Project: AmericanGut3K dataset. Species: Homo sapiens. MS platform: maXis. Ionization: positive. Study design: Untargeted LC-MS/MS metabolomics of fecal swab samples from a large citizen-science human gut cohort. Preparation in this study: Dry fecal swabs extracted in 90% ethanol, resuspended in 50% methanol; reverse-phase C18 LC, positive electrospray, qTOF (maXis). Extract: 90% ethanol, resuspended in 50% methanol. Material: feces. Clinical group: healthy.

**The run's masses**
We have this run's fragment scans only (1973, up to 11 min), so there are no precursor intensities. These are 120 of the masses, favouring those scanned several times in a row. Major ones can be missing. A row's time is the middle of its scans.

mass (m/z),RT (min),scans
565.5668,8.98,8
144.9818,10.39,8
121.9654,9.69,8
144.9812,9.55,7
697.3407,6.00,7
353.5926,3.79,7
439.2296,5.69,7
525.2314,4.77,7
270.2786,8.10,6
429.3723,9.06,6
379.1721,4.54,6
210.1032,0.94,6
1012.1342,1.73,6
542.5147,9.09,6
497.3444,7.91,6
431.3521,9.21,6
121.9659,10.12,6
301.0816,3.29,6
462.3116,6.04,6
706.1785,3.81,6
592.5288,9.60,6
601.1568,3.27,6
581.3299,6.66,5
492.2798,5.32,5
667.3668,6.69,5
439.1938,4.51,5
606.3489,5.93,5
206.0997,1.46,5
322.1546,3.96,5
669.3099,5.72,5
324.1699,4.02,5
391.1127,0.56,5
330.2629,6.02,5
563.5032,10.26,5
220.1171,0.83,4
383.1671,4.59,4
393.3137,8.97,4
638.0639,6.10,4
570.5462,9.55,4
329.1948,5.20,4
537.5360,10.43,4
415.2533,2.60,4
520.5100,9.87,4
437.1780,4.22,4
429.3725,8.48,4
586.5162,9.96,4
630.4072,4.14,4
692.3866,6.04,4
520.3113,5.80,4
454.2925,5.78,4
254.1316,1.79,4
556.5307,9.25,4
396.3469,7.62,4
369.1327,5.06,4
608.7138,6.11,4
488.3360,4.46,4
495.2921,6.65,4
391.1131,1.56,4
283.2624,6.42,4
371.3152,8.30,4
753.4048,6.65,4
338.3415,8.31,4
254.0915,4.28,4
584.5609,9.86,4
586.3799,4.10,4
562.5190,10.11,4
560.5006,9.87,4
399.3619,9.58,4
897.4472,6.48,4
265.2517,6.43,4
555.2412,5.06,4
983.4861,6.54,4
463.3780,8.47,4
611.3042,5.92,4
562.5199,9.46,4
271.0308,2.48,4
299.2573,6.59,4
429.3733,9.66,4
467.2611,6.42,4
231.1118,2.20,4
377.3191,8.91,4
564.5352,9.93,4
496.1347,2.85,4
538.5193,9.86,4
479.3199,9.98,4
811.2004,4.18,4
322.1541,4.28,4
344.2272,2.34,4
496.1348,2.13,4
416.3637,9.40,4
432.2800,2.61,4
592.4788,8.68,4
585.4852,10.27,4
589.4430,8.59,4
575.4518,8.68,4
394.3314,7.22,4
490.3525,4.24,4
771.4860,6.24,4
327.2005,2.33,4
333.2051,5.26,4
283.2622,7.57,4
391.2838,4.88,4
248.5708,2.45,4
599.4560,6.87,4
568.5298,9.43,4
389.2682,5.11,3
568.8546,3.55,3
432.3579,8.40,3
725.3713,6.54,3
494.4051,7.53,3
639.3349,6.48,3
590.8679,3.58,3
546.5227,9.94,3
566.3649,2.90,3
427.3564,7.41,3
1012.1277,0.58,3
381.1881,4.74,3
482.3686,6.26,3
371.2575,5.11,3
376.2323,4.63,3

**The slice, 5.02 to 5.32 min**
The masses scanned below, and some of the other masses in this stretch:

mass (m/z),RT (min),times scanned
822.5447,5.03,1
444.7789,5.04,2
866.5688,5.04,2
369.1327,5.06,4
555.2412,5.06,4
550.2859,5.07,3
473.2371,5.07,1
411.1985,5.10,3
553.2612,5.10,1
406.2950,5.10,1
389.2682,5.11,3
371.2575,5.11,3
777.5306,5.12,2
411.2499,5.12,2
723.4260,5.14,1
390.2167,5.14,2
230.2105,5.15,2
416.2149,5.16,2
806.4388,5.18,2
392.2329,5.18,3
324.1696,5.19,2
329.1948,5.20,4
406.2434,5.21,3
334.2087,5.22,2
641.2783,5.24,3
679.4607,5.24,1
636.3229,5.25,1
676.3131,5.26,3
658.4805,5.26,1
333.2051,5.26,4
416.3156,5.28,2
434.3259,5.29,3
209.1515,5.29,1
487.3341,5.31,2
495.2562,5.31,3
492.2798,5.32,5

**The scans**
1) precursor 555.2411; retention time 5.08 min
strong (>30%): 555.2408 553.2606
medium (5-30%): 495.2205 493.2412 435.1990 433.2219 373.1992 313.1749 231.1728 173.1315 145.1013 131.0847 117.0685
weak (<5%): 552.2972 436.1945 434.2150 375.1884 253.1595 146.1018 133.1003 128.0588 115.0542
Best ion formula, uncertain: C25H40NaO12+. This ion alone may not settle the call. Confidence 0.69.
Peak formulas, by exact mass:
  115.0542 C9H7+
  117.0685 C9H9+
  131.0847 C10H11+
  133.1003 C10H13+
  145.1013 C11H13+
  173.1315 C13H17+
  231.1728 C16H23O+
  313.1749 C18H26NaO3+
  433.2219 C24H33O7+
  493.2412 C24H38NaO9+ (loss of CH2O3)
  555.2408 precursor

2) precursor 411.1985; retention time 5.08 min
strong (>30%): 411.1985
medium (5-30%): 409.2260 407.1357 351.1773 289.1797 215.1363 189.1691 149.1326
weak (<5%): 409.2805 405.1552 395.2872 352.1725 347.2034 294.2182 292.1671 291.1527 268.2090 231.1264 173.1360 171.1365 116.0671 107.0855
Best ion formula, uncertain: C19H32NaO8+.

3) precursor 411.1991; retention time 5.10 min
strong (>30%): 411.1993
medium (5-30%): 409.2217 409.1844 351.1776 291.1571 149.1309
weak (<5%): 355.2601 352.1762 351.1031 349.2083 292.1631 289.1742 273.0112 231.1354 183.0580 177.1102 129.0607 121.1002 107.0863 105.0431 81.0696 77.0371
C19H32NaO8+; most likely C19H32O8 as [M+Na]+. No structure assigned. Confidence 0.92. Class: Carboxylic acids and derivatives. This scan alone may not settle the call.
Peak formulas, by exact mass:
  77.0371 C6H5+
  81.0696 C6H9+
  121.1002 C9H13+
  149.1309 C11H17+
  177.1102 C8H17O4+
  231.1354 C13H20NaO2+
  289.1742 C16H26NaO3+
  411.1993 precursor

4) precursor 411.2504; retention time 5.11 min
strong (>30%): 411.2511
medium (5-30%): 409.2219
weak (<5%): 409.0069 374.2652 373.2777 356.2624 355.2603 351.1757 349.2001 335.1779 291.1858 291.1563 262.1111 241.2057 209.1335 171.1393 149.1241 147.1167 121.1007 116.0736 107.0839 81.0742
Best ion formula, uncertain: C24H36NaO4+. This scan alone may not settle the call.

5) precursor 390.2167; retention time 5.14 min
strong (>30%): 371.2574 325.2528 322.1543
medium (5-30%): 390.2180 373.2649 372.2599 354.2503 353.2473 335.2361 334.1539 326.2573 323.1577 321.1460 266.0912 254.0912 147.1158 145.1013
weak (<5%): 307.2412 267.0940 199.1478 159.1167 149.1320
C24H28N3O2+; most likely C24H27N3O2 as [M+H]+. No structure assigned. Much of the strong signal is not assigned to this ion.

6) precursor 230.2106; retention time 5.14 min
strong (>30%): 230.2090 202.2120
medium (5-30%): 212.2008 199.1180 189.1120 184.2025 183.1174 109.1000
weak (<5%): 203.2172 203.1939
Composition C13H28NO2+; not identified further. This scan alone may not settle the call.

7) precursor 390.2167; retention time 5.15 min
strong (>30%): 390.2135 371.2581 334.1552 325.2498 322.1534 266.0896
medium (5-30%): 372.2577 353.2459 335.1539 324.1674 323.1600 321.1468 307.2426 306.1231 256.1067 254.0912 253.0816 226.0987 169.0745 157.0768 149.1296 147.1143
C24H28N3O2+; most likely C24H27N3O2 as [M+H]+. No structure assigned. Confidence 0.95. Class: Indoles and derivatives.
Peak formulas, by exact mass:
  169.0745 C11H9N2+
  254.0912 C14H12N3O2+
  256.1067 C14H14N3O2+
  266.0896 C15H12N3O2+
  306.1231 C18H16N3O2+ (loss of C6H12)
  321.1468 C19H19N3O2+•
  322.1534 C19H20N3O2+ (loss of C5H8)
  323.1600 C19H21N3O2+•
  324.1674 C19H22N3O2+ (loss of C5H6)
  334.1552 C20H20N3O2+ (loss of C4H8)
  390.2135 precursor
Structure candidates for C24H27N3O2 [M+H]+, most likely first:
  0.04 C=CC(C)(C)c1[nH]c2cc(CC=C(C)C)ccc2c1C=c1nc(O)c(=C)nc1O
  0.04 C=CC(C)(C)c1[nH]c2ccc(CC=C(C)C)cc2c1C=c1nc(O)c(=C)[nH]c1=O
  0.04 C=CC(C)(C)c1[nH]c2c(CC=C(C)C)cccc2c1C=c1nc(O)c(=C)[nH]c1=O
  0.88 other

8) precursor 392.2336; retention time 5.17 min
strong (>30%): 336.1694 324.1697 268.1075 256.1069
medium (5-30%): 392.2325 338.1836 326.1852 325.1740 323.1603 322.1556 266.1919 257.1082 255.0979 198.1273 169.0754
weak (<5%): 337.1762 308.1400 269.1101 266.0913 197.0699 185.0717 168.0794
Likely metal adduct ion. Confidence 0.61.

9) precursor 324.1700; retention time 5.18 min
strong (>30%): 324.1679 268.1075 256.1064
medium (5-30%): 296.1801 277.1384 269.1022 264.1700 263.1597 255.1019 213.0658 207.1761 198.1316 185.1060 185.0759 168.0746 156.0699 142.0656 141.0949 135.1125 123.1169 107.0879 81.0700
C19H22N3O2+; most likely C19H21N3O2 as [M+H]+. No structure assigned. Confidence 0.90.
Peak formulas, by exact mass:
  81.0700 C6H9+
  123.1169 C9H15+
  135.1125 C5H15N2O2+
  168.0746 C7H10N3O2+
  185.1060 C12H13N2+
  213.0658 C12H9N2O2+
  256.1064 C14H14N3O2+ (loss of C5H8)
  268.1075 C15H14N3O2+ (loss of C4H8)
  324.1679 precursor
Structure candidates for C19H21N3O2 [M+H]+, most likely first:
  0.15 neoechinulin A, C=CC(C)(C)c1[nH]c2ccccc2c1C=C1NC(=O)C(C)NC1=O
  0.85 other

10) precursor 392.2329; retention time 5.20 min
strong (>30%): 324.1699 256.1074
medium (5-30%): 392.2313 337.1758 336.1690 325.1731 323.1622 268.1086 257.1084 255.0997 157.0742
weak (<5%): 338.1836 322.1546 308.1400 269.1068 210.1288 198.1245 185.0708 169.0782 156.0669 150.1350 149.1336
Likely metal adduct ion. Confidence 0.61.

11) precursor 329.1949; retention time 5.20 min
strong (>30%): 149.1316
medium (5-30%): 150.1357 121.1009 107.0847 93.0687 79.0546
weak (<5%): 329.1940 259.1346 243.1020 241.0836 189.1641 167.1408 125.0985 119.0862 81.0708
C17H29O6+; most likely C17H28O6 as [M+H]+. No structure assigned. Confidence 0.87. Class: Carboxylic acids and derivatives.
Peak formulas, by exact mass:
  79.0546 C6H7+
  93.0687 C7H9+
  107.0847 C8H11+
  121.1009 C9H13+
  149.1316 C11H17+
  329.1940 precursor

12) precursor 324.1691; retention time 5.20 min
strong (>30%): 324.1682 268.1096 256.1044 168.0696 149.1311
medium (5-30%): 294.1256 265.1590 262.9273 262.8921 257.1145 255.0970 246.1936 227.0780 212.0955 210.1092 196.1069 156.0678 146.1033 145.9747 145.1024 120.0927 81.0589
Composition C19H22N3O2+; not identified further. This scan alone may not settle the call.

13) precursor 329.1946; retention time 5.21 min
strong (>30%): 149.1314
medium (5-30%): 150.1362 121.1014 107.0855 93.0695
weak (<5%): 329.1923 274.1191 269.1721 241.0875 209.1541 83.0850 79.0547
C17H29O6+; most likely C17H28O6 as [M+H]+. No structure assigned. Confidence 0.90. Class: Carboxylic acids and derivatives.
Peak formulas, by exact mass:
  93.0695 C7H9+
  107.0855 C8H11+
  121.1014 C9H13+
  149.1314 C11H17+
  329.1923 precursor

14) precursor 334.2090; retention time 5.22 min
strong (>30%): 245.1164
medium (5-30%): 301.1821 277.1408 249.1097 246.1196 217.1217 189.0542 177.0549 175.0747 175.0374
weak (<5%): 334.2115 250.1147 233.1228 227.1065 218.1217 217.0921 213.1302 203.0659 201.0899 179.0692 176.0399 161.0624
C20H29O4+; most likely C20H28O4 as [M+H]+. No structure assigned. What was isolated is the M+1 isotope of that ion. Confidence 0.80.

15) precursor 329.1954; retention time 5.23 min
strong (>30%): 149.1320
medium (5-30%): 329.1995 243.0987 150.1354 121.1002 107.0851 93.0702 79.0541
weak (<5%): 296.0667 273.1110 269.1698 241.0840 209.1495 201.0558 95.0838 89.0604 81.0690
C17H29O6+; most likely C17H28O6 as [M+H]+. No structure assigned. Confidence 0.89. Class: Carboxylic acids and derivatives.
Peak formulas, by exact mass:
  79.0541 C6H7+
  81.0690 C6H9+
  93.0702 C7H9+
  107.0851 C8H11+
  121.1002 C9H13+
  149.1320 C11H17+

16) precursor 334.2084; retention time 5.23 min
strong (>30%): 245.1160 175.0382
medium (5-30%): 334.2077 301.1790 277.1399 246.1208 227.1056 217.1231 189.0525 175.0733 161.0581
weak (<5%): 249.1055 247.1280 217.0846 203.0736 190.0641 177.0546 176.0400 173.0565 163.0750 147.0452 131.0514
C20H29O4+; most likely C20H28O4 as [M+H]+. No structure assigned. What was isolated is the M+1 isotope of that ion. Confidence 0.83.

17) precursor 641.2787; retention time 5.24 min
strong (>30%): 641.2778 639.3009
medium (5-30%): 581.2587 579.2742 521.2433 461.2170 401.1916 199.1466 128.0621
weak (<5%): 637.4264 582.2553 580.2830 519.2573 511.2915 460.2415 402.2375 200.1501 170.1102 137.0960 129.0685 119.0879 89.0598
Losses from the precursor: C2H4O2 to 581.2587, C6H12O6 to 461.2170. Fragments with one fitting formula: 137.0960 C9H13O+, 89.0598 C4H9O2+.

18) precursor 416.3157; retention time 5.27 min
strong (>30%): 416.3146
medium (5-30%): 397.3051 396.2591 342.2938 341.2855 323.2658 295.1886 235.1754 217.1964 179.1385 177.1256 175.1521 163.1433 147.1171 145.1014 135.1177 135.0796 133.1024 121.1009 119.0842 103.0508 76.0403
Composition C26H42NO3+; not identified further.

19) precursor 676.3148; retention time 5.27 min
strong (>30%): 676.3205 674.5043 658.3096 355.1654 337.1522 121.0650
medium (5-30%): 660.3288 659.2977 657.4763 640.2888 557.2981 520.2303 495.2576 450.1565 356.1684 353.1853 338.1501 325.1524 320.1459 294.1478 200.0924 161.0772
Losses from the precursor: 2 H2O to 640.2888. Fragments with one fitting formula: 121.0650 C8H9O+.

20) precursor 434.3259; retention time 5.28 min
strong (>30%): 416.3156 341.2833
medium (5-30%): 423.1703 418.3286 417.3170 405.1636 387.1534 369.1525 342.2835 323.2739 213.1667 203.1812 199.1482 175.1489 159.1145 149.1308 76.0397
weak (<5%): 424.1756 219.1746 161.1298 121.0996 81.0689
Likely Glycolithocholic acid, CC(CCC(=O)NCC(=O)O)C1CCC2C3CCC4CC(O)CCC4(C)C3CCC12C or a close isomer (C26H43NO4, [M+H]+). This scan alone may not settle the call. Confidence 0.83.
Peak formulas, by exact mass:
  76.0397 C2H6NO2+
  81.0689 C6H9+
  121.0996 C9H13+
  149.1308 C11H17+
  199.1482 C15H19+
  219.1746 C15H23O+
  323.2739 C24H35+
  341.2833 C24H37O+ (loss of C2H7NO3)
  416.3156 C26H42NO3+ (loss of H2O)

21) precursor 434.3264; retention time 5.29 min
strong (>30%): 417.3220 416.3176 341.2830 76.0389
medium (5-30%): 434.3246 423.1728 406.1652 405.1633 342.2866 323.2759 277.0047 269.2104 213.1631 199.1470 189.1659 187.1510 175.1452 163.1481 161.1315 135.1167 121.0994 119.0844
Composition C26H44NO4+; not identified further. This scan alone may not settle the call.

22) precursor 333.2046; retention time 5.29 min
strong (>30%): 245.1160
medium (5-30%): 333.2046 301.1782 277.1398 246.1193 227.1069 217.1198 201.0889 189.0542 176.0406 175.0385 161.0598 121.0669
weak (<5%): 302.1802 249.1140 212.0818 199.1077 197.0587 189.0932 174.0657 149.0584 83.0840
C20H29O4+; most likely C20H28O4 as [M+H]+. No structure assigned. Confidence 0.91.
Peak formulas, by exact mass:
  83.0840 C6H11+
  149.0584 C9H9O2+
  161.0598 C10H9O2+
  175.0385 C10H7O3+
  189.0542 C11H9O3+
  201.0889 C13H13O2+
  217.1198 C14H17O2+
  245.1160 C15H17O3+ (loss of C5H12O)
  277.1398 C16H21O4+ (loss of C4H8)
  301.1782 C19H25O3+ (loss of CH4O)
  333.2046 precursor

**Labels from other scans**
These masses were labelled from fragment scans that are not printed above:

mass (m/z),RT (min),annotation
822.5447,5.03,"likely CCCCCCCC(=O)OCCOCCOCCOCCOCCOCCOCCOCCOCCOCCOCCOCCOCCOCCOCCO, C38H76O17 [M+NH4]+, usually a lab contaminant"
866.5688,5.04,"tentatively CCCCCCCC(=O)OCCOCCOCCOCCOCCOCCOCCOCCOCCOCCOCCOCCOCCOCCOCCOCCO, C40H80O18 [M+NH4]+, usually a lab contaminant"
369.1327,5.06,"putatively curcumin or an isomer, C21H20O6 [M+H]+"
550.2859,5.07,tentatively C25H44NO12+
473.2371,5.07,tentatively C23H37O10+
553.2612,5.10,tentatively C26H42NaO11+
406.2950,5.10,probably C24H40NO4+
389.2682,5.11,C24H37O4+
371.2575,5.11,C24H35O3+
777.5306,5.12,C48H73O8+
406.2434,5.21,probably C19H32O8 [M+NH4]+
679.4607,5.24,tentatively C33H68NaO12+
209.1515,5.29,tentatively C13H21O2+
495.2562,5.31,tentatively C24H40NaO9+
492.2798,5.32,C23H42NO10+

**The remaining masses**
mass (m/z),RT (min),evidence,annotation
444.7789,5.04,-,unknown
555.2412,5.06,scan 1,tentatively C25H40NaO12+
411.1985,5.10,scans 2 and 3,probably C19H32O8 [M+Na]+
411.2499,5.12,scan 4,tentatively C24H36NaO4+
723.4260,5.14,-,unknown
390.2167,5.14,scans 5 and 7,probably C24H27N3O2 [M+H]+ (the spectrum may be mixed)
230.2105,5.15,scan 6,probably C13H28NO2+
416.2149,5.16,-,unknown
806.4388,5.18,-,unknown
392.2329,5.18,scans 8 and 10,probably a metal adduct ion
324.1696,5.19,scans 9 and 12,probably C19H21N3O2 [M+H]+
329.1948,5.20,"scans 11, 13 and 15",probably C17H28O6 [M+H]+
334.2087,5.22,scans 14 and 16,perhaps an isotope peak of C20H29O4+
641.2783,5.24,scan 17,unknown
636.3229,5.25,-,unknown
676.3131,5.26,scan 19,unknown
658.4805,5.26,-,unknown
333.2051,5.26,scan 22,probably C20H28O4 [M+H]+
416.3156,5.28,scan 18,probably C26H42NO3+
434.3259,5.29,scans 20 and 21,"likely Glycolithocholic acid or an isomer, C26H43NO4 [M+H]+"
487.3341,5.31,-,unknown